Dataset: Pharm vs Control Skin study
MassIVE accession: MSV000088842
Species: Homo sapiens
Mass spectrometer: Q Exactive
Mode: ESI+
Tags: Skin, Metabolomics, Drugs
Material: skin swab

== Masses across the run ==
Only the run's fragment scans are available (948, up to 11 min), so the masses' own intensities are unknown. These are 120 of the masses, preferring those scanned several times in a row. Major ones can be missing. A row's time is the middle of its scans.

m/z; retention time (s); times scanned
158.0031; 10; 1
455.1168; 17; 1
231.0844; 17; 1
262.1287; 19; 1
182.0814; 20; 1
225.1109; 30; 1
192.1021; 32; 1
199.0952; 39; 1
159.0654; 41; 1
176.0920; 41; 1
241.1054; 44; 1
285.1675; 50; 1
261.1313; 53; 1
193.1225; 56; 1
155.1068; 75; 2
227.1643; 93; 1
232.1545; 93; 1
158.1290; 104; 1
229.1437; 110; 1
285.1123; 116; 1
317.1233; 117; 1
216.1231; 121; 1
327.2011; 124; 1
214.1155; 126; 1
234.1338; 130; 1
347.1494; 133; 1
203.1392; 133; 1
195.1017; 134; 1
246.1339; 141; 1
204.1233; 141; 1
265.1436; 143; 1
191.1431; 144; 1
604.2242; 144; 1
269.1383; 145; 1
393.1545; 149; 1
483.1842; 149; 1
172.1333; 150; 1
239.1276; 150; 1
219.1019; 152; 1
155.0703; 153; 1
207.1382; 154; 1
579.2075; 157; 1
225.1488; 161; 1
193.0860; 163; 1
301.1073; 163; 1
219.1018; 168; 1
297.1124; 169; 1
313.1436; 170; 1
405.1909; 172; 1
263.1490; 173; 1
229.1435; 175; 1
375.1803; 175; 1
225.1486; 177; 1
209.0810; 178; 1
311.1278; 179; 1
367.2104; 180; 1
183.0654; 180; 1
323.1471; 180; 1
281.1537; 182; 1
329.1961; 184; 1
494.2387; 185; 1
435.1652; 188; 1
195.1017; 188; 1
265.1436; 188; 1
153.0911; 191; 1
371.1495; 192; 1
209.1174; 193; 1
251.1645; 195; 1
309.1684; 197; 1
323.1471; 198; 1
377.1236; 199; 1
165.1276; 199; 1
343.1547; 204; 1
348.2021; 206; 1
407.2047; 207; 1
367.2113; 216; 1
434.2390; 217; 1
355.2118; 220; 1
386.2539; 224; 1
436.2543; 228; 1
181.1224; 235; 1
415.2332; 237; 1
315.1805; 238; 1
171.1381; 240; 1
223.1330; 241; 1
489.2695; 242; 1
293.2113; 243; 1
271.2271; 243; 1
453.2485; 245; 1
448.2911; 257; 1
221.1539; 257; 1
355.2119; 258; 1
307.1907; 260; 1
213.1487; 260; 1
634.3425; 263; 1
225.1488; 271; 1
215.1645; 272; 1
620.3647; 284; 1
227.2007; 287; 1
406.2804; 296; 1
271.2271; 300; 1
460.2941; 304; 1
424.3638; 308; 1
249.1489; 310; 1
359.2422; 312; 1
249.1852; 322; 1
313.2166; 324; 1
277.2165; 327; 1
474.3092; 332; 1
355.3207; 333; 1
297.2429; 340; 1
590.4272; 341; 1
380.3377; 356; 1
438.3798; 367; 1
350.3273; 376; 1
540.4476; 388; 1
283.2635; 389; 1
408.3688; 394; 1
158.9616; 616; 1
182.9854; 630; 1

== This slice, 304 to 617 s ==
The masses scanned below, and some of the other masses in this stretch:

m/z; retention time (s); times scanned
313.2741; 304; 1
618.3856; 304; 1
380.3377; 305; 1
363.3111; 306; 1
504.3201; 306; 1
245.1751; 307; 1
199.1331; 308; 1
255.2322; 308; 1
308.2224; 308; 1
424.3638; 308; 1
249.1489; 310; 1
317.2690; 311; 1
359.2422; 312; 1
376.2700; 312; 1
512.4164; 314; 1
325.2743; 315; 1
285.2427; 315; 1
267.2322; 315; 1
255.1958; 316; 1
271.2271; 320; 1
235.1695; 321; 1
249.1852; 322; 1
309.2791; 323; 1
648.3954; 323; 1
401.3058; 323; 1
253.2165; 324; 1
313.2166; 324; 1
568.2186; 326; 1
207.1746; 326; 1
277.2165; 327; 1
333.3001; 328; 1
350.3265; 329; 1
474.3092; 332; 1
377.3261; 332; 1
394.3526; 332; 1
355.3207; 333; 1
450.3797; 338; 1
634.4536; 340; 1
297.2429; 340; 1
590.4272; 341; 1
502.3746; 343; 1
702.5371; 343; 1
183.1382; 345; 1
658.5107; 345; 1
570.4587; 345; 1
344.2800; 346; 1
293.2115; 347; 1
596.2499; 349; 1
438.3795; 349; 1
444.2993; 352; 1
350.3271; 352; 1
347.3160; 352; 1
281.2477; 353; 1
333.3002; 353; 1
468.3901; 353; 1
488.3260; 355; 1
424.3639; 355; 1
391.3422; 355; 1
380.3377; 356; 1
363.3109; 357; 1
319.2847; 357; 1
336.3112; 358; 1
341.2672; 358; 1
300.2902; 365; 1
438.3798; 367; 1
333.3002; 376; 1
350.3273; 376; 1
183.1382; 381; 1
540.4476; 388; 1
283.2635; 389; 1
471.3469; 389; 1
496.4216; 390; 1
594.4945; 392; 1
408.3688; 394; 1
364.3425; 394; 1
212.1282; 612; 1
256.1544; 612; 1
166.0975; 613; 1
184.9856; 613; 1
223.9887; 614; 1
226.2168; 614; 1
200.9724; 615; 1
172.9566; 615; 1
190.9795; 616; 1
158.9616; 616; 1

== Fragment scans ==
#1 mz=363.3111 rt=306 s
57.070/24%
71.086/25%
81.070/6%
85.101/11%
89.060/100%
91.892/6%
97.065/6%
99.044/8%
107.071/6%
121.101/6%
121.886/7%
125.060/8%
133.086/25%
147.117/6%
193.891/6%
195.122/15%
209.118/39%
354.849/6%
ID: Likely 3,6,9,12-Tetraoxatetracosan-1-ol, CCCCCCCCCCCCOCCOCCOCCOCCO or a close isomer (C20H42O5, [M+H]+). Estimated probability 0.85. Class: Organooxygen compounds.
Fragment ions: m/z 195.122 C8H19O5+ (loss of C12H24); m/z 147.117 C11H15+; m/z 125.060 C7H9O2+; m/z 121.101 C9H13+; m/z 107.071 C4H11O3+; m/z 99.044 C5H7O2+; m/z 97.065 C6H9O+; m/z 85.101 C6H13+; m/z 81.070 C6H9+; m/z 71.086 C5H11+; m/z 57.070 C4H9+

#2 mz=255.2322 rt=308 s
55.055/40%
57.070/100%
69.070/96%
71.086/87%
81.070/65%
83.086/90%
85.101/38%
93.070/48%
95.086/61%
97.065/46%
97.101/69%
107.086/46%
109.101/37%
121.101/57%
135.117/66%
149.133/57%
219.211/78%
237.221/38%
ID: Ion formula C16H31O2+; adduct and structure open. Estimated probability 1.00. Class: Fatty Acyls.
Fragment ions: m/z 237.221 C16H29O+ (loss of H2O); m/z 219.211 C16H27+ (loss of 2 H2O); m/z 135.117 C10H15+; m/z 121.101 C9H13+; m/z 109.101 C8H13+ (loss of C8H18O2); m/z 107.086 C8H11+; m/z 97.101 C7H13+ (loss of C9H18O2); m/z 97.065 C6H9O+ (loss of C10H22O); m/z 95.086 C7H11+ (loss of C9H20O2); m/z 93.070 C7H9+; m/z 85.101 C6H13+ (loss of C10H18O2); m/z 83.086 C6H11+ (loss of C10H20O2); m/z 81.070 C6H9+ (loss of C10H22O2); m/z 71.086 C5H11+ (loss of C11H20O2); m/z 69.070 C5H9+ (loss of C11H22O2); m/z 57.070 C4H9+ (loss of C12H22O2); m/z 55.055 C4H7+

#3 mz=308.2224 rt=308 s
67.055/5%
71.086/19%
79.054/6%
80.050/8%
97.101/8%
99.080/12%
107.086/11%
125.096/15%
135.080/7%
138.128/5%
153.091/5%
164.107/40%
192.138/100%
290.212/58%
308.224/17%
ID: Likely formula C18H29NO3 ([M+H]+, ion C18H30NO3+). Estimated probability 0.93.
Fragment ions: m/z 308.224 C18H30NO3+ precursor; m/z 290.212 C18H28NO2+ (loss of H2O); m/z 192.138 C12H18NO+ (loss of C6H12O2); m/z 164.107 C10H14NO+ (loss of C8H16O2); m/z 153.091 C9H13O2+ (loss of C9H17NO); m/z 138.128 C9H16N+ (loss of C9H14O3); m/z 135.080 C9H11O+ (loss of C9H19NO2); m/z 125.096 C8H13O+ (loss of C10H17NO2); m/z 107.086 C8H11+; m/z 99.080 C6H11O+; m/z 97.101 C7H13+; m/z 80.050 C5H6N+; m/z 79.054 C6H7+; m/z 71.086 C5H11+; m/z 67.055 C5H7+

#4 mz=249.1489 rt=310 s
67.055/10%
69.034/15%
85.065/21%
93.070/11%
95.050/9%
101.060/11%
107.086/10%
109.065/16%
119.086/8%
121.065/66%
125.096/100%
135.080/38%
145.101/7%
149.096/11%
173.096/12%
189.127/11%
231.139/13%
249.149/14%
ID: Ion formula C15H21O3+; adduct and structure open. Estimated probability 1.00.
Fragment ions: m/z 249.149 C15H21O3+ precursor; m/z 231.139 C15H19O2+ (loss of H2O); m/z 189.127 C13H17O+ (loss of C2H4O2); m/z 173.096 C12H13O+ (loss of C3H8O2); m/z 149.096 C10H13O+ (loss of C5H8O2); m/z 145.101 C11H13+ (loss of C4H8O3); m/z 135.080 C9H11O+ (loss of C6H10O2); m/z 125.096 C8H13O+ (loss of C7H8O2); m/z 121.065 C8H9O+ (loss of C7H12O2); m/z 119.086 C9H11+ (loss of C6H10O3); m/z 109.065 C7H9O+ (loss of C8H12O2); m/z 107.086 C8H11+ (loss of C7H10O3); m/z 101.060 C5H9O2+ (loss of C10H12O); m/z 95.050 C6H7O+ (loss of C9H14O2); m/z 93.070 C7H9+ (loss of C8H12O3); m/z 85.065 C5H9O+ (loss of C10H12O2); m/z 69.034 C4H5O+ (loss of C11H16O2); m/z 67.055 C5H7+ (loss of C10H14O3)

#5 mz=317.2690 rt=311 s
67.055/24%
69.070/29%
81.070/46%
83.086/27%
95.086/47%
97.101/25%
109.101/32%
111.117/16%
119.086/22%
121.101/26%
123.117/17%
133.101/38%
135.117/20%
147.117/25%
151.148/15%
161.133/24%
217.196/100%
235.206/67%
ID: Level 3: related to the [M+CH3OH+H]+ ion of Acaranoic acid, CCCCCCCCCCC1CC(C(=O)O)C(C)C(=O)O1, with +H2 -O (-13.9793 Da). 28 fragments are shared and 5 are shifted. Formula C17H32O3, [M+CH3OH+H]+. The scaffold is a hypothesis.
Fragment ions: m/z 235.206 C16H27O+; m/z 217.196 C16H25+; m/z 161.133 C12H17+; m/z 147.117 C11H15+; m/z 135.117 C10H15+; m/z 133.101 C10H13+; m/z 123.117 C9H15+; m/z 121.101 C9H13+; m/z 119.086 C9H11+; m/z 109.101 C8H13+; m/z 97.101 C7H13+; m/z 95.086 C7H11+; m/z 83.086 C6H11+; m/z 81.070 C6H9+; m/z 69.070 C5H9+; m/z 67.055 C5H7+

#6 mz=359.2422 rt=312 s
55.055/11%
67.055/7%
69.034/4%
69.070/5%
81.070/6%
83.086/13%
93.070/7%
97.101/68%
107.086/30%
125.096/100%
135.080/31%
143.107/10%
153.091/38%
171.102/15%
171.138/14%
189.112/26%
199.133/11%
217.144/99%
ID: Likely formula C19H34O6 ([M+H]+, ion C19H35O6+). Estimated probability 0.97. Class: Fatty Acyls.
Fragment ions: m/z 217.144 C11H21O4+ (loss of C8H14O2); m/z 199.133 C11H19O3+ (loss of C8H16O3); m/z 189.112 C9H17O4+ (loss of C10H18O2); m/z 171.138 C10H19O2+ (loss of C9H16O4); m/z 171.102 C9H15O3+ (loss of C10H20O3); m/z 153.091 C9H13O2+; m/z 143.107 C8H15O2+; m/z 135.080 C9H11O+; m/z 125.096 C8H13O+; m/z 107.086 C8H11+; m/z 97.101 C7H13+; m/z 93.070 C7H9+; m/z 83.086 C6H11+; m/z 81.070 C6H9+; m/z 69.070 C5H9+; m/z 69.034 C4H5O+; m/z 67.055 C5H7+; m/z 55.055 C4H7+
Candidates for C19H34O6 [M+H]+, with the chance of each: CCOC(=O)CCCCCCCC(=O)OCCCCCCCC(=O)O (in silico): 15%; CCOC(=O)CCCCCCCOC(=O)CCCCCCCC(=O)O (in silico): 4%; something else: 81%

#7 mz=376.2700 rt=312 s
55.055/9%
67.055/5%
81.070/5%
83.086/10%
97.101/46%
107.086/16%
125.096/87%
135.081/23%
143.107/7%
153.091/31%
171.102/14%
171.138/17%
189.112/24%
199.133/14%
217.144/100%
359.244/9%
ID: Comes out with scan 6, and the two masses fit one molecule, C19H34O6, as [M+H]+ there and [M+NH4]+ here. The ion is then C19H38NO6+.
Fragment ions: m/z 359.244 C19H35O6+ (loss of NH3); m/z 217.144 C11H21O4+ (loss of C8H17NO2); m/z 199.133 C11H19O3+ (loss of C8H19NO3); m/z 189.112 C9H17O4+ (loss of C10H21NO2); m/z 171.138 C10H19O2+; m/z 171.102 C9H15O3+; m/z 153.091 C9H13O2+; m/z 143.107 C8H15O2+; m/z 135.081 C9H11O+; m/z 125.096 C8H13O+; m/z 107.086 C8H11+; m/z 97.101 C7H13+; m/z 83.086 C6H11+; m/z 81.070 C6H9+; m/z 67.055 C5H7+; m/z 55.055 C4H7+
Candidates for C19H34O6 [M+NH4]+, with the chance of each: CCOC(=O)CCCCCCCC(=O)OCCCCCCCC(=O)O (in silico): 17%; CCOC(=O)CCCCCCCOC(=O)CCCCCCCC(=O)O (in silico): 3%; something else: 80%

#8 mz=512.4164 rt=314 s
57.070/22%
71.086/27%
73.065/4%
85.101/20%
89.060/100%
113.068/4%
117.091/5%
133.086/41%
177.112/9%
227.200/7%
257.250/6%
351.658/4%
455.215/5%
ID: [M+NH4]+ of C26H54O8; a weak lead is Dodecylheptaglycol, CCCCCCCCCCCCOCCOCCOCCOCCOCCOCCOCCO or something close to it. Estimated probability 0.51. Class: Organooxygen compounds.
Fragment ions: m/z 227.200 C14H27O2+; m/z 177.112 C8H17O4+; m/z 133.086 C6H13O3+; m/z 117.091 C6H13O2+; m/z 89.060 C4H9O2+; m/z 85.101 C6H13+; m/z 73.065 C4H9O+; m/z 71.086 C5H11+; m/z 57.070 C4H9+

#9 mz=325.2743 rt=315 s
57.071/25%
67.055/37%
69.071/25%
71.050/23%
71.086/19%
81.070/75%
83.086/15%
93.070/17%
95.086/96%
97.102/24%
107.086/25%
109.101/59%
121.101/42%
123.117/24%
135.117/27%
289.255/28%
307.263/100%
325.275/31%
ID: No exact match. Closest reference: 8-hydroxy-8-(3-octyloxiran-2-yl)octanoic acid, CCCCCCCCC1OC1C(O)CCCCCCC(=O)O ([M+H-H2O]+ 297.2424), shifted by +28.0313 (+C2H4). (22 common, 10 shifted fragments) That gives C20H37O3+. Probably C2H4 more (chain two carbons longer, or two methyls); the site is not known. The formula is firmer than the structure.
Fragment ions: m/z 325.275 C20H37O3+ precursor; m/z 307.263 C20H35O2+ (loss of H2O); m/z 135.117 C10H15+ (loss of C10H22O3); m/z 123.117 C9H15+; m/z 121.101 C9H13+; m/z 109.101 C8H13+; m/z 107.086 C8H11+; m/z 97.102 C7H13+; m/z 95.086 C7H11+; m/z 93.070 C7H9+; m/z 83.086 C6H11+; m/z 81.070 C6H9+; m/z 71.086 C5H11+; m/z 69.071 C5H9+; m/z 67.055 C5H7+; m/z 57.071 C4H9+

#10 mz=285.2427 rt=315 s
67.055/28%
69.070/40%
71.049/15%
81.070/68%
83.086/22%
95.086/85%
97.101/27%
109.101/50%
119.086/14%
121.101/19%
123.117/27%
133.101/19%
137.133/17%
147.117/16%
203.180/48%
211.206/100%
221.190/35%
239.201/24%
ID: Likely formula C17H32O3 ([M+H]+, ion C17H33O3+). Estimated probability 0.75.
Fragment ions: m/z 239.201 C15H27O2+ (loss of C2H6O); m/z 221.190 C15H25O+; m/z 211.206 C14H27O+ (loss of C3H6O2); m/z 203.180 C15H23+; m/z 147.117 C11H15+; m/z 137.133 C10H17+ (loss of C7H16O3); m/z 133.101 C10H13+; m/z 123.117 C9H15+ (loss of C8H18O3); m/z 121.101 C9H13+; m/z 119.086 C9H11+; m/z 109.101 C8H13+ (loss of C9H20O3); m/z 97.101 C7H13+ (loss of C10H20O3); m/z 95.086 C7H11+ (loss of C10H22O3); m/z 83.086 C6H11+; m/z 81.070 C6H9+; m/z 71.049 C4H7O+; m/z 69.070 C5H9+; m/z 67.055 C5H7+

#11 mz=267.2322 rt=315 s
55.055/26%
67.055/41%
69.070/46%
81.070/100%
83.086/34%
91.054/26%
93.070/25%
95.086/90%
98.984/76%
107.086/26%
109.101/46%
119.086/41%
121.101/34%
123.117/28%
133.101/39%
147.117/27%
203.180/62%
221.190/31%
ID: Appears at about the same time as scan 10, and together they fit one molecule, C17H32O3, as [M+H]+ there and [M+H-H2O]+ here. So this ion is probably C17H31O2+.
Fragment ions: m/z 221.190 C15H25O+ (loss of C2H6O); m/z 203.180 C15H23+; m/z 133.101 C10H13+; m/z 123.117 C9H15+ (loss of C8H16O2); m/z 121.101 C9H13+ (loss of C8H18O2); m/z 119.086 C9H11+; m/z 109.101 C8H13+ (loss of C9H18O2); m/z 107.086 C8H11+ (loss of C9H20O2); m/z 95.086 C7H11+ (loss of C10H20O2); m/z 93.070 C7H9+ (loss of C10H22O2); m/z 91.054 C7H7+; m/z 83.086 C6H11+ (loss of C11H20O2); m/z 81.070 C6H9+ (loss of C11H22O2); m/z 69.070 C5H9+ (loss of C12H22O2); m/z 67.055 C5H7+; m/z 55.055 C4H7+

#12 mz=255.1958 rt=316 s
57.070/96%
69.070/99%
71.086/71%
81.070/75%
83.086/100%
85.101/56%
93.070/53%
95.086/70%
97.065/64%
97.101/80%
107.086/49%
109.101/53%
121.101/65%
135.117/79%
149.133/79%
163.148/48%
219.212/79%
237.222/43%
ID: Ion formula C15H27O3+; adduct and structure open. Estimated probability 0.99.
Fragment ions: m/z 163.148 C12H19+ (loss of C3H8O3); m/z 149.133 C11H17+ (loss of C4H10O3); m/z 135.117 C10H15+ (loss of C5H12O3); m/z 121.101 C9H13+ (loss of C6H14O3); m/z 109.101 C8H13+ (loss of C7H14O3); m/z 107.086 C8H11+ (loss of C7H16O3); m/z 97.101 C7H13+ (loss of C8H14O3); m/z 97.065 C6H9O+ (loss of C9H18O2); m/z 95.086 C7H11+ (loss of C8H16O3); m/z 93.070 C7H9+ (loss of C8H18O3); m/z 85.101 C6H13+ (loss of C9H14O3); m/z 83.086 C6H11+ (loss of C9H16O3); m/z 81.070 C6H9+ (loss of C9H18O3); m/z 71.086 C5H11+ (loss of C10H16O3); m/z 69.070 C5H9+ (loss of C10H18O3); m/z 57.070 C4H9+ (loss of C11H18O3)

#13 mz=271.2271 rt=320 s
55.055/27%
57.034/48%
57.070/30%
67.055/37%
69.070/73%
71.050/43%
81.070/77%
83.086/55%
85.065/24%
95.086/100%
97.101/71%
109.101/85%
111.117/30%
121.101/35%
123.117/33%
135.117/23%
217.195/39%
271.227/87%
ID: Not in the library, but it fragments like FA 18:2;O offset by -26.0157 = -C2H2. 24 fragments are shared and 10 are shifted. Ion C16H31O3+, neutral C16H30O3. Likely change: C2H2 fewer. Treat the relationship as a lead only.
Fragment ions: m/z 271.227 C16H31O3+ precursor; m/z 217.195 C16H25+ (loss of 3 H2O); m/z 135.117 C10H15+; m/z 123.117 C9H15+ (loss of C7H16O3); m/z 121.101 C9H13+; m/z 111.117 C8H15+ (loss of C8H16O3); m/z 109.101 C8H13+ (loss of C8H18O3); m/z 97.101 C7H13+ (loss of C9H18O3); m/z 95.086 C7H11+ (loss of C9H20O3); m/z 85.065 C5H9O+ (loss of C11H22O2); m/z 83.086 C6H11+ (loss of C10H20O3); m/z 81.070 C6H9+ (loss of C10H22O3); m/z 71.050 C4H7O+; m/z 69.070 C5H9+; m/z 67.055 C5H7+; m/z 57.070 C4H9+; m/z 57.034 C3H5O+; m/z 55.055 C4H7+

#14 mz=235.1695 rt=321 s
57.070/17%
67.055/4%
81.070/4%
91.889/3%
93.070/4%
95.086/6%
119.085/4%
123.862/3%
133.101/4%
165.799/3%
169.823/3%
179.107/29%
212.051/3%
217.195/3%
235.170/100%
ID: Likely formula C15H22O2 ([M+H]+, ion C15H23O2+). Estimated probability 0.94.
Fragment ions: m/z 235.170 C15H23O2+ precursor; m/z 179.107 C11H15O2+ (loss of C4H8); m/z 133.101 C10H13+ (loss of C5H10O2); m/z 119.085 C9H11+ (loss of C6H12O2); m/z 95.086 C7H11+ (loss of C8H12O2); m/z 93.070 C7H9+ (loss of C8H14O2); m/z 81.070 C6H9+ (loss of C9H14O2); m/z 67.055 C5H7+ (loss of C10H16O2); m/z 57.070 C4H9+ (loss of C11H14O2)
Candidates for C15H22O2 [M+H]+, with the chance of each: 3,5-Ditert-butyl-4-hydroxybenzaldehyde, CC(C)(C)c1cc(C=O)cc(C(C)(C)C)c1O: 21%; 3,5-Di-tert-butylsalicylaldehyde, CC(C)(C)c1cc(C=O)c(O)c(C(C)(C)C)c1: 13%; 3,5-Di-tert-butylbenzoic acid, CC(C)(C)c1cc(C(=O)O)cc(C(C)(C)C)c1: 4%; something else: 62%

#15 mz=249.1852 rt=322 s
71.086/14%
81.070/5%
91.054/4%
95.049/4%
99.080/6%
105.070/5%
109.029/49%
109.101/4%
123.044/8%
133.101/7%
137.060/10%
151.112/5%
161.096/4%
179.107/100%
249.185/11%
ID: Ion formula C16H25O2+; adduct and structure open. Estimated probability 0.99.
Fragment ions: m/z 249.185 C16H25O2+ precursor; m/z 179.107 C11H15O2+ (loss of C5H10); m/z 161.096 C11H13O+ (loss of C5H12O); m/z 151.112 C10H15O+ (loss of C6H10O); m/z 137.060 C8H9O2+ (loss of C8H16); m/z 133.101 C10H13+ (loss of C6H12O2); m/z 123.044 C7H7O2+ (loss of C9H18); m/z 109.101 C8H13+ (loss of C8H12O2); m/z 109.029 C6H5O2+ (loss of C10H20); m/z 105.070 C8H9+ (loss of C8H16O2); m/z 99.080 C6H11O+ (loss of C10H14O); m/z 95.049 C6H7O+ (loss of C10H18O); m/z 91.054 C7H7+ (loss of C9H18O2); m/z 81.070 C6H9+ (loss of C10H16O2); m/z 71.086 C5H11+ (loss of C11H14O2)

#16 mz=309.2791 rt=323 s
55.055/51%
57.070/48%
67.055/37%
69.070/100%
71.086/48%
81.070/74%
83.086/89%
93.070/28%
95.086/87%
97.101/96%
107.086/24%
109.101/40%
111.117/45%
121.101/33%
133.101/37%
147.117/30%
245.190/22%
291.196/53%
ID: Ion formula C20H37O2+; adduct and structure open. Estimated probability 1.00. Class: Fatty Acyls.
Fragment ions: m/z 147.117 C11H15+; m/z 133.101 C10H13+; m/z 121.101 C9H13+ (loss of C11H24O2); m/z 111.117 C8H15+ (loss of C12H22O2); m/z 109.101 C8H13+; m/z 107.086 C8H11+; m/z 97.101 C7H13+; m/z 95.086 C7H11+; m/z 93.070 C7H9+; m/z 83.086 C6H11+; m/z 81.070 C6H9+; m/z 71.086 C5H11+; m/z 69.070 C5H9+; m/z 67.055 C5H7+; m/z 57.070 C4H9+; m/z 55.055 C4H7+

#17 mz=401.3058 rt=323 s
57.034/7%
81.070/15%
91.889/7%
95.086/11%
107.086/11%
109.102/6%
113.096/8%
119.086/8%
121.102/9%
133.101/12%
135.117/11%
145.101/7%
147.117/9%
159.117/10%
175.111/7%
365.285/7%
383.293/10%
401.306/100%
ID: Tentative composition C26H41O3+. Estimated probability 0.65.
Fragment ions: m/z 401.306 C26H41O3+ precursor; m/z 365.285 C26H37O+ (loss of 2 H2O); m/z 175.111 C12H15O+; m/z 159.117 C12H15+; m/z 147.117 C11H15+; m/z 145.101 C11H13+; m/z 135.117 C10H15+; m/z 133.101 C10H13+; m/z 121.102 C9H13+; m/z 119.086 C9H11+; m/z 113.096 C7H13O+; m/z 109.102 C8H13+; m/z 107.086 C8H11+; m/z 95.086 C7H11+; m/z 81.070 C6H9+; m/z 57.034 C3H5O+

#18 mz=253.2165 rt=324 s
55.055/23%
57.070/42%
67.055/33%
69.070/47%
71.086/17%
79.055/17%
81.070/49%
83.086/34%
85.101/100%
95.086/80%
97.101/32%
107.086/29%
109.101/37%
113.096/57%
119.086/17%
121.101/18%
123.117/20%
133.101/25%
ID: Ion formula C16H29O2+; adduct and structure open. Estimated probability 1.00. Class: Fatty Acyls.
Fragment ions: m/z 133.101 C10H13+; m/z 123.117 C9H15+ (loss of C7H14O2); m/z 121.101 C9H13+ (loss of C7H16O2); m/z 119.086 C9H11+; m/z 113.096 C7H13O+ (loss of C9H16O); m/z 109.101 C8H13+ (loss of C8H16O2); m/z 107.086 C8H11+ (loss of C8H18O2); m/z 97.101 C7H13+ (loss of C9H16O2); m/z 95.086 C7H11+ (loss of C9H18O2); m/z 85.101 C6H13+ (loss of C10H16O2); m/z 83.086 C6H11+ (loss of C10H18O2); m/z 81.070 C6H9+ (loss of C10H20O2); m/z 79.055 C6H7+ (loss of C10H22O2); m/z 71.086 C5H11+ (loss of C11H18O2); m/z 69.070 C5H9+ (loss of C11H20O2); m/z 67.055 C5H7+ (loss of C11H22O2); m/z 57.070 C4H9+ (loss of C12H20O2); m/z 55.055 C4H7+ (loss of C12H22O2)

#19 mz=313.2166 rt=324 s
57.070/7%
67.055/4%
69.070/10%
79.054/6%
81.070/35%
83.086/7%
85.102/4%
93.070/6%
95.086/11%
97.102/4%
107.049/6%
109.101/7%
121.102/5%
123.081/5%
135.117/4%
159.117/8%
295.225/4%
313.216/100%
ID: Ion formula C21H29O2+; adduct and structure open. Estimated probability 1.00.
Fragment ions: m/z 313.216 C21H29O2+ precursor; m/z 159.117 C12H15+ (loss of C9H14O2); m/z 135.117 C10H15+ (loss of C11H14O2); m/z 121.102 C9H13+ (loss of C12H16O2); m/z 109.101 C8H13+; m/z 107.049 C7H7O+; m/z 97.102 C7H13+; m/z 95.086 C7H11+; m/z 93.070 C7H9+; m/z 85.102 C6H13+; m/z 83.086 C6H11+; m/z 81.070 C6H9+; m/z 79.054 C6H7+; m/z 69.070 C5H9+; m/z 67.055 C5H7+; m/z 57.070 C4H9+

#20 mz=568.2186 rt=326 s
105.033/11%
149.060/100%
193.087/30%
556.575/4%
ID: Likely formula C30H30O10 ([M+NH4]+, ion C30H34NO10+). Estimated probability 0.99.
Fragment ions: m/z 193.087 C11H13O3+; m/z 149.060 C9H9O2+; m/z 105.033 C7H5O+
Candidates for C30H30O10 [M+NH4]+, with the chance of each: O=C(OCCOCCOC(=O)c1ccccc1C(=O)OCCOCCOC(=O)c1ccccc1)c1ccccc1 (in silico): 19%; something else: 81%

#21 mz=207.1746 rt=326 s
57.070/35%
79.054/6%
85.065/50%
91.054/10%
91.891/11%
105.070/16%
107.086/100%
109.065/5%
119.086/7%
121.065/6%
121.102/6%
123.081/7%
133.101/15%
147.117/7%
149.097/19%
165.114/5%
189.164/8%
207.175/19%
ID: Ion formula C14H23O+; adduct and structure open. Estimated probability 1.00.
Fragment ions: m/z 207.175 C14H23O+ precursor; m/z 189.164 C14H21+ (loss of H2O); m/z 149.097 C10H13O+ (loss of C4H10); m/z 147.117 C11H15+ (loss of C3H8O); m/z 133.101 C10H13+ (loss of C4H10O); m/z 121.102 C9H13+ (loss of C5H10O); m/z 121.065 C8H9O+ (loss of C6H14); m/z 119.086 C9H11+ (loss of C5H12O); m/z 109.065 C7H9O+ (loss of C7H14); m/z 107.086 C8H11+ (loss of C6H12O); m/z 105.070 C8H9+ (loss of C6H14O); m/z 91.054 C7H7+ (loss of C7H16O); m/z 85.065 C5H9O+ (loss of C9H14); m/z 79.054 C6H7+ (loss of C8H16O); m/z 57.070 C4H9+ (loss of C10H14O)

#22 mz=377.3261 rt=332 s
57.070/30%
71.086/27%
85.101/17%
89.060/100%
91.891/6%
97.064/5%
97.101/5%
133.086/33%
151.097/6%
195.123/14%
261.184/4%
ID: Ion formula C21H45O5+; adduct and structure open. Estimated probability 1.00. Class: Organooxygen compounds.
Fragment ions: m/z 195.123 C8H19O5+ (loss of C13H26); m/z 151.097 C6H15O4+; m/z 97.101 C7H13+; m/z 97.064 C6H9O+; m/z 85.101 C6H13+; m/z 71.086 C5H11+; m/z 57.070 C4H9+

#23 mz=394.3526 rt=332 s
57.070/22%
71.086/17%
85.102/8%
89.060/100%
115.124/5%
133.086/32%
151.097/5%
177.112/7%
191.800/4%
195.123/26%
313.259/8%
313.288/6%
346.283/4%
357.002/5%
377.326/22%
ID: Likely formula C21H44O5 ([M+NH4]+, ion C21H48NO5+). Estimated probability 0.97. Class: Organooxygen compounds.
Fragment ions: m/z 377.326 C21H45O5+ (loss of NH3); m/z 195.123 C8H19O5+ (loss of C13H29N); m/z 151.097 C6H15O4+; m/z 85.102 C6H13+; m/z 71.086 C5H11+; m/z 57.070 C4H9+

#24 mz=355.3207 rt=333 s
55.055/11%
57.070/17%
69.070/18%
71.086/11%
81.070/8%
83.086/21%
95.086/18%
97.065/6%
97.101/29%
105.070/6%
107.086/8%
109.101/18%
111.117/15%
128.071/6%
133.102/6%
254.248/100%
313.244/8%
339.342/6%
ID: Ion formula C22H43O3+; adduct and structure open. Estimated probability 0.93.
Fragment ions: m/z 133.102 C10H13+; m/z 111.117 C8H15+; m/z 109.101 C8H13+; m/z 107.086 C8H11+; m/z 105.070 C8H9+; m/z 97.101 C7H13+; m/z 97.065 C6H9O+; m/z 95.086 C7H11+; m/z 83.086 C6H11+; m/z 81.070 C6H9+; m/z 71.086 C5H11+; m/z 69.070 C5H9+; m/z 57.070 C4H9+; m/z 55.055 C4H7+

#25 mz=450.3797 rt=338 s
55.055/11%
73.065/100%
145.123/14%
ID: Likely formula C24H48O6 ([M+NH4]+, ion C24H52NO6+). Estimated probability 0.83.
Fragment ions: m/z 145.123 C8H17O2+; m/z 73.065 C4H9O+; m/z 55.055 C4H7+
Candidates for C24H48O6 [M+NH4]+, with the chance of each: 1,6,11,16,21,26-hexaoxacyclotriacontane, C1CCOCCCCOCCCCOCCCCOCCCCOCCCCOC1: 48%; something else: 52%

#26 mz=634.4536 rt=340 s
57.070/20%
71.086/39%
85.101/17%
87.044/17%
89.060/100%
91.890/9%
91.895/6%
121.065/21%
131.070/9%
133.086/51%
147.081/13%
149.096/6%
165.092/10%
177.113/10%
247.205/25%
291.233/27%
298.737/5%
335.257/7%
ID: [M+NH4]+ of Nonoxynol-9 (C33H60O10); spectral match. CCCCCCCCCc1ccc(OCCOCCOCCOCCOCCOCCOCCOCCOCCO)cc1. Belongs to Benzenoids > Phenol ethers.
Fragment ions: m/z 291.233 C19H31O2+ from *CCOCCOc1ccc(CCCCCCCCC)cc1; m/z 177.113 C8H17O4+ from *CCOCCOCCOCCO; m/z 165.092 C10H13O2+; m/z 149.096 C10H13O+; m/z 147.081 C10H11O+; m/z 133.086 C6H13O3+ from *CCOCCOCCO; m/z 131.070 C6H11O3+; m/z 121.065 C8H9O+; m/z 89.060 C4H9O2+ from *CCOCCO; m/z 87.044 C4H7O2+; m/z 85.101 C6H13+ from *CCCCCC; m/z 71.086 C5H11+ from *CCCCC; m/z 57.070 C4H9+ from *CCCC

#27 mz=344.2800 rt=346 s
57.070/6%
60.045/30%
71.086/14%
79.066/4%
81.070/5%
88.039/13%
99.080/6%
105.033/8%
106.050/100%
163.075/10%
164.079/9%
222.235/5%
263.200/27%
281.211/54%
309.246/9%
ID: Ion formula C19H38NO4+; adduct and structure open. Estimated probability 1.00. Class: Carboxylic acids and derivatives.
Fragment ions: m/z 281.211 C17H29O3+; m/z 263.200 C17H27O2+; m/z 163.075 C10H11O2+; m/z 106.050 C3H8NO3+; m/z 105.033 C7H5O+; m/z 99.080 C6H11O+; m/z 88.039 C3H6NO2+; m/z 81.070 C6H9+; m/z 71.086 C5H11+; m/z 60.045 C2H6NO+; m/z 57.070 C4H9+

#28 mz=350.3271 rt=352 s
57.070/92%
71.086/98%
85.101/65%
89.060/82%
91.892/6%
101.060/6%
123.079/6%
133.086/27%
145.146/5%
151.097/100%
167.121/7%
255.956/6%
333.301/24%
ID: [M+NH4]+ of C19H40O4; a weak lead is 2-[2-(2-tridecoxyethoxy)ethoxy]ethanol, CCCCCCCCCCCCCOCCOCCOCCO or something close to it. Estimated probability 0.57. Class: Organooxygen compounds.
Fragment ions: m/z 333.301 C19H41O4+ (loss of NH3); m/z 151.097 C6H15O4+ (loss of C13H29N); m/z 101.060 C5H9O2+; m/z 85.101 C6H13+; m/z 71.086 C5H11+; m/z 57.070 C4H9+

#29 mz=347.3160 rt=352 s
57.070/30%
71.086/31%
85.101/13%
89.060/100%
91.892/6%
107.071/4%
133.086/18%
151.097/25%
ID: Ion formula C20H43O4+; adduct and structure open. Estimated probability 1.00. Class: Organooxygen compounds.
Fragment ions: m/z 151.097 C6H15O4+ (loss of C14H28); m/z 107.071 C4H11O3+; m/z 85.101 C6H13+; m/z 71.086 C5H11+; m/z 57.070 C4H9+

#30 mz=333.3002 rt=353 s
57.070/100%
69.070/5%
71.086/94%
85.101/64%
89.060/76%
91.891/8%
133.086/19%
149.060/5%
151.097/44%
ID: Comes out with scan 28, and together they fit one molecule, C19H40O4, as [M+NH4]+ there and [M+H]+ here. That would make the ion C19H41O4+.
Fragment ions: m/z 151.097 C6H15O4+ (loss of C13H26); m/z 85.101 C6H13+; m/z 71.086 C5H11+; m/z 69.070 C5H9+; m/z 57.070 C4H9+

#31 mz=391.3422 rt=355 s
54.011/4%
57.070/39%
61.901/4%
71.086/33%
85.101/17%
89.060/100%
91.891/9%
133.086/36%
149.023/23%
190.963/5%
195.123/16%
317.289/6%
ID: Ion formula C22H47O5+; adduct and structure open. Estimated probability 1.00. Class: Organooxygen compounds.
Fragment ions: m/z 195.123 C8H19O5+ (loss of C14H28); m/z 85.101 C6H13+; m/z 71.086 C5H11+; m/z 57.070 C4H9+

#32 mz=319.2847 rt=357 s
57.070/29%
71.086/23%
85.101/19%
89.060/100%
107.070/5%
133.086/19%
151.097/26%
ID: [M+H]+ of Triethylene Glycol Monododecyl Ether (C18H38O4); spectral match. C(CCC)CCCCCCCCOCCOCCOCCO Chain, branch and double-bond positions are not determined.
Fragment ions: m/z 151.097 C6H15O4+ (loss of C12H24); m/z 107.070 C4H11O3+; m/z 85.101 C6H13+; m/z 71.086 C5H11+; m/z 57.070 C4H9+

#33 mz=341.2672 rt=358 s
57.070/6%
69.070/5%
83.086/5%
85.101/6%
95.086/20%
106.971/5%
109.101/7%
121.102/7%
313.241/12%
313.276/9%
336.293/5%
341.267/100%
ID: Elutes with scan 32, and together they fit one molecule, C18H38O4, as [M+H]+ there and [M+Na]+ here. [M+Na]+ of C18H38O4; a weak lead is Triethylene Glycol Monododecyl Ether, CCCCCCCCCCCCOCCOCCOCCO or something close to it. Another ion of the same compound would help confirm this. Estimated probability 0.60.
Fragment ions: m/z 341.267 C18H38NaO4+ precursor; m/z 121.102 C9H13+; m/z 109.101 C8H13+; m/z 95.086 C7H11+; m/z 85.101 C6H13+; m/z 83.086 C6H11+; m/z 69.070 C5H9+; m/z 57.070 C4H9+

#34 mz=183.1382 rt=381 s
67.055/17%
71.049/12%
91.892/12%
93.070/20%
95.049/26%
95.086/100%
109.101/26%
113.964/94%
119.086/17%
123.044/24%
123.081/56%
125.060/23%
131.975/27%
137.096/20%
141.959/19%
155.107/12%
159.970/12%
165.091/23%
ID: Likely formula C11H18O2 ([M+H]+, ion C11H19O2+). Estimated probability 0.74.
Fragment ions: m/z 155.107 C9H15O2+ (loss of C2H4); m/z 137.096 C9H13O+ (loss of C2H6O); m/z 125.060 C7H9O2+ (loss of C4H10); m/z 119.086 C9H11+; m/z 109.101 C8H13+ (loss of C3H6O2); m/z 95.086 C7H11+ (loss of C4H8O2); m/z 95.049 C6H7O+ (loss of C5H12O); m/z 93.070 C7H9+ (loss of C4H10O2); m/z 71.049 C4H7O+ (loss of C7H12O); m/z 67.055 C5H7+ (loss of C6H12O2)

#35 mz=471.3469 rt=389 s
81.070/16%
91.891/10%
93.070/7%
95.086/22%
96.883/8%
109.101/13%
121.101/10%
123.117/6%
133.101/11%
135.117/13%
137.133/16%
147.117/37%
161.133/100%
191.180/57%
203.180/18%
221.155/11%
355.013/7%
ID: Ion formula C30H47O4+; adduct and structure open. Estimated probability 0.98. Class: Prenol lipids.
Fragment ions: m/z 203.180 C15H23+; m/z 191.180 C14H23+; m/z 161.133 C12H17+; m/z 147.117 C11H15+; m/z 137.133 C10H17+; m/z 135.117 C10H15+; m/z 133.101 C10H13+; m/z 123.117 C9H15+; m/z 121.101 C9H13+; m/z 109.101 C8H13+; m/z 95.086 C7H11+; m/z 93.070 C7H9+; m/z 81.070 C6H9+

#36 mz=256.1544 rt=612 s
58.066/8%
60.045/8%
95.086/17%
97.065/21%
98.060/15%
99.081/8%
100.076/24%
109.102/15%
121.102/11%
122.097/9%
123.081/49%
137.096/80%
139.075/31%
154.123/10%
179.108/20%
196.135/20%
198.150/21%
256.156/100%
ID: Tentative composition C13H22NO4+. Estimated probability 0.81.
Fragment ions: m/z 256.156 C13H22NO4+ precursor; m/z 198.150 C11H20NO2+ (loss of C2H2O2); m/z 179.108 C11H15O2+ (loss of C2H7NO2); m/z 154.123 C9H16NO+ (loss of C4H6O3); m/z 139.075 C8H11O2+ (loss of C5H11NO2); m/z 137.096 C9H13O+ (loss of C4H9NO3); m/z 122.097 C8H12N+ (loss of C5H10O4); m/z 121.102 C9H13+ (loss of C4H9NO4); m/z 109.102 C8H13+ (loss of C5H9NO4); m/z 100.076 C5H10NO+ (loss of C8H12O3); m/z 99.081 C6H11O+ (loss of C7H11NO3); m/z 98.060 C5H8NO+ (loss of C8H14O3); m/z 97.065 C6H9O+ (loss of C7H13NO3); m/z 95.086 C7H11+ (loss of C6H11NO4); m/z 60.045 C2H6NO+ (loss of C11H16O3); m/z 58.066 C3H8N+ (loss of C10H14O4)

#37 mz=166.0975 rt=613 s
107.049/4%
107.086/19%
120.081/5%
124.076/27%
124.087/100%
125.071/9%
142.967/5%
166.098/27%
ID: Ion formula C8H12N3O+; adduct and structure open. Estimated probability 0.99.
Fragment ions: m/z 166.098 C8H12N3O+ precursor; m/z 125.071 C6H9N2O+ (loss of C2H3N); m/z 124.087 C6H10N3+ (loss of C2H2O); m/z 124.076 C7H10NO+ (loss of CH2N2); m/z 107.049 C7H7O+ (loss of CH5N3)

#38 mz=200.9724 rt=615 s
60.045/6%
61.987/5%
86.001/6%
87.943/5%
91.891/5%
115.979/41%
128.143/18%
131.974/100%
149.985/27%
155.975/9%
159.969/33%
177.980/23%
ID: Likely inorganic or metal-containing ion. Estimated probability 0.80.

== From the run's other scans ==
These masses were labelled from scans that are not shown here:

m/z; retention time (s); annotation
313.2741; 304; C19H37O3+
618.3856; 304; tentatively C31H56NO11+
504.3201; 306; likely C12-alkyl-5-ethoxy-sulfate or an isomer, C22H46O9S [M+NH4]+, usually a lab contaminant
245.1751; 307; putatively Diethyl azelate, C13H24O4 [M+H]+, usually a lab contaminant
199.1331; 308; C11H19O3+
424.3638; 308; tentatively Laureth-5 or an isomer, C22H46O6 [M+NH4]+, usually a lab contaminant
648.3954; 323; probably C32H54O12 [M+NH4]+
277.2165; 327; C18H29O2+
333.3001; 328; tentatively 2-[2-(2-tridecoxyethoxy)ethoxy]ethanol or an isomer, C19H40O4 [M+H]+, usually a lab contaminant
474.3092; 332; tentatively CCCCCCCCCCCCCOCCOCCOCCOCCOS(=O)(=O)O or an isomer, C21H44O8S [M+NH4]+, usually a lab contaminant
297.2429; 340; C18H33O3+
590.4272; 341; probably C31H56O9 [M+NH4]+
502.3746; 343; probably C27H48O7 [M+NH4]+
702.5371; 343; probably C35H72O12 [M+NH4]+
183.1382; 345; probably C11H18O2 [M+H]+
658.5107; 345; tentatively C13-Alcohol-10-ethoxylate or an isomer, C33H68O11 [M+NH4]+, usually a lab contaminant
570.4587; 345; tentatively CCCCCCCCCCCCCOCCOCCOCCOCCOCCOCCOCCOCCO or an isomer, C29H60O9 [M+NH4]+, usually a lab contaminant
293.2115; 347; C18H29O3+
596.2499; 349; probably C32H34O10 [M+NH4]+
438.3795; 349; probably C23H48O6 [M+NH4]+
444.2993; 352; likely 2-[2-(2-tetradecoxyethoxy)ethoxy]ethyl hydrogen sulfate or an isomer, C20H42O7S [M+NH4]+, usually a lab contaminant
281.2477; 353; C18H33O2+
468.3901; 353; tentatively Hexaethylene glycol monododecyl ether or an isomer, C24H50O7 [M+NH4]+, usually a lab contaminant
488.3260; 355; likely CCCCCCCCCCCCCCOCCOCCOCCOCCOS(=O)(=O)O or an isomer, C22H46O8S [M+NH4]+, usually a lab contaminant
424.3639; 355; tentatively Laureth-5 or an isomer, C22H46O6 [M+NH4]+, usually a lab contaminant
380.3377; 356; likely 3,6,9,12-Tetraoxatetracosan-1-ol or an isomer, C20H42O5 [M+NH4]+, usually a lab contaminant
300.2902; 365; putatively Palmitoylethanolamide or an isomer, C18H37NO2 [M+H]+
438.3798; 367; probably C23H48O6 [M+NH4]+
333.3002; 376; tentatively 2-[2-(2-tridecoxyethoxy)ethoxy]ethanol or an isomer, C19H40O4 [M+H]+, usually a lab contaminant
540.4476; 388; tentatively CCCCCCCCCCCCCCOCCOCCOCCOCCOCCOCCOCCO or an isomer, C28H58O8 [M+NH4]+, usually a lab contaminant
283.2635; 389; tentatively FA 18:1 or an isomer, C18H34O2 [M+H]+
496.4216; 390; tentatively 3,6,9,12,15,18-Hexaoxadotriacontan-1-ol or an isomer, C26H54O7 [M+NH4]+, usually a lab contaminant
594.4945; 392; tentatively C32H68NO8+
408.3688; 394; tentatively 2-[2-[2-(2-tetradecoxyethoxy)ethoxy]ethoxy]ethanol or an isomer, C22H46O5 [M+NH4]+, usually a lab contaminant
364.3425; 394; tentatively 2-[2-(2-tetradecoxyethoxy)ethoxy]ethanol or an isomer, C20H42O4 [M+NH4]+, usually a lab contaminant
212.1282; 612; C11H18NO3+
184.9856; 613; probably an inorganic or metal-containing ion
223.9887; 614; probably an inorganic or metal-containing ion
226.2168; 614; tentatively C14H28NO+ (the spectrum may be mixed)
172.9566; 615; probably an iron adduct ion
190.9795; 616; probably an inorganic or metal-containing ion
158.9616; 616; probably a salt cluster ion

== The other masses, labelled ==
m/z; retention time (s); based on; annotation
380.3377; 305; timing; probably [M+NH4]+ of the molecule that gives 363.3111 (likely 3,6,9,12-Tetraoxatetracosan-1-ol or an isomer), usually a lab contaminant
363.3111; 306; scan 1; likely 3,6,9,12-Tetraoxatetracosan-1-ol or an isomer, C20H42O5 [M+H]+, usually a lab contaminant
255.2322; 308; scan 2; C16H31O2+
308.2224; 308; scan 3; probably C18H29NO3 [M+H]+
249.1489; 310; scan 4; C15H21O3+
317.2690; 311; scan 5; probably C17H32O3 [M+CH3OH+H]+
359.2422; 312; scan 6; probably C19H34O6 [M+H]+
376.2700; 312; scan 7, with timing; probably [M+NH4]+ of the molecule that gives 359.2422 (C19H34O6)
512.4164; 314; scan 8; tentatively Dodecylheptaglycol or an isomer, C26H54O8 [M+NH4]+, usually a lab contaminant
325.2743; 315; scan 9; C20H37O3+
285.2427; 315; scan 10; probably C17H32O3 [M+H]+
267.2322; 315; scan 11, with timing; probably [M+H-H2O]+ of the molecule that gives 285.2427 (C17H32O3)
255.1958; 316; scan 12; C15H27O3+
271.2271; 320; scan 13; C16H31O3+
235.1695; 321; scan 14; probably C15H22O2 [M+H]+
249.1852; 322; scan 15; C16H25O2+
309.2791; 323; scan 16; C20H37O2+
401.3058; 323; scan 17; tentatively C26H41O3+
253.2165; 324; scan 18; C16H29O2+
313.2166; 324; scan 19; C21H29O2+
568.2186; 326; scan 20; probably C30H30O10 [M+NH4]+
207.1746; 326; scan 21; C14H23O+
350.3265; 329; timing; probably [M+NH4]+ of the molecule that gives 333.3001 (tentatively 2-[2-(2-tridecoxyethoxy)ethoxy]ethanol or an isomer), usually a lab contaminant
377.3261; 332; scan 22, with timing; probably [M+H]+ of the molecule that gives 394.3526 (C21H44O5)
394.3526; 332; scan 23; probably C21H44O5 [M+NH4]+
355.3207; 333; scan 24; C22H43O3+
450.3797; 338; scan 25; probably C24H48O6 [M+NH4]+
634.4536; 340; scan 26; putatively Nonoxynol-9, C33H60O10 [M+NH4]+, usually a lab contaminant
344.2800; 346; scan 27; C19H38NO4+
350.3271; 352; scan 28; tentatively 2-[2-(2-tridecoxyethoxy)ethoxy]ethanol or an isomer, C19H40O4 [M+NH4]+, usually a lab contaminant
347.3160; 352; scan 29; C20H43O4+
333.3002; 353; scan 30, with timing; probably [M+H]+ of the molecule that gives 350.3271 (tentatively 2-[2-(2-tridecoxyethoxy)ethoxy]ethanol or an isomer), usually a lab contaminant
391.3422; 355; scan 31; C22H47O5+
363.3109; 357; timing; probably [M+H]+ of the molecule that gives 380.3377 (likely 3,6,9,12-Tetraoxatetracosan-1-ol or an isomer), usually a lab contaminant
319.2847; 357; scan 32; putatively Triethylene Glycol Monododecyl Ether or an isomer, C18H38O4 [M+H]+, usually a lab contaminant
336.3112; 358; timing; probably [M+NH4]+ of the molecule that gives 319.2847 (putatively Triethylene Glycol Monododecyl Ether or an isomer), usually a lab contaminant
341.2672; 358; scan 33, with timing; probably [M+Na]+ of the molecule that gives 319.2847 (putatively Triethylene Glycol Monododecyl Ether or an isomer), usually a lab contaminant
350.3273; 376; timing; probably [M+NH4]+ of the molecule that gives 333.3002 (tentatively 2-[2-(2-tridecoxyethoxy)ethoxy]ethanol or an isomer), usually a lab contaminant
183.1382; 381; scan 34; probably C11H18O2 [M+H]+
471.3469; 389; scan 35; C30H47O4+
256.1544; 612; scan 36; tentatively C13H22NO4+
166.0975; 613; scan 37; C8H12N3O+
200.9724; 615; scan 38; probably an inorganic or metal-containing ion

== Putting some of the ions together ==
- At 306 s, 2 masses probably come from one molecule, likely 3,6,9,12-Tetraoxatetracosan-1-ol or an isomer (C20H42O5), usually a lab contaminant: 363.3111 [M+H]+ and 380.3377 [M+NH4]+.
- At 312 s, 2 masses probably come from one molecule, C19H34O6: 359.2422 [M+H]+ and 376.2700 [M+NH4]+.
- At 315 s, 2 masses probably come from one molecule, C17H32O3: 285.2427 [M+H]+ and 267.2322 [M+H-H2O]+.
- At 328 s, 2 masses probably come from one molecule, tentatively 2-[2-(2-tridecoxyethoxy)ethoxy]ethanol or an isomer (C19H40O4), usually a lab contaminant: 333.3001 [M+H]+ and 350.3265 [M+NH4]+.
- At 332 s, 2 masses probably come from one molecule, C21H44O5: 394.3526 [M+NH4]+ and 377.3261 [M+H]+.
- At 352 s, 2 masses probably come from one molecule, tentatively 2-[2-(2-tridecoxyethoxy)ethoxy]ethanol or an isomer (C19H40O4), usually a lab contaminant: 350.3271 [M+NH4]+ and 333.3002 [M+H]+.
- At 356 s, 2 masses probably come from one molecule, likely 3,6,9,12-Tetraoxatetracosan-1-ol or an isomer (C20H42O5), usually a lab contaminant: 380.3377 [M+NH4]+ and 363.3109 [M+H]+.
- At 357 s, 3 masses probably come from one molecule, putatively Triethylene Glycol Monododecyl Ether or an isomer (C18H38O4), usually a lab contaminant: 319.2847 [M+H]+, 341.2672 [M+Na]+ and 336.3112 [M+NH4]+.
- At 376 s, 2 masses probably come from one molecule, tentatively 2-[2-(2-tridecoxyethoxy)ethoxy]ethanol or an isomer (C19H40O4), usually a lab contaminant: 333.3002 [M+H]+ and 350.3273 [M+NH4]+.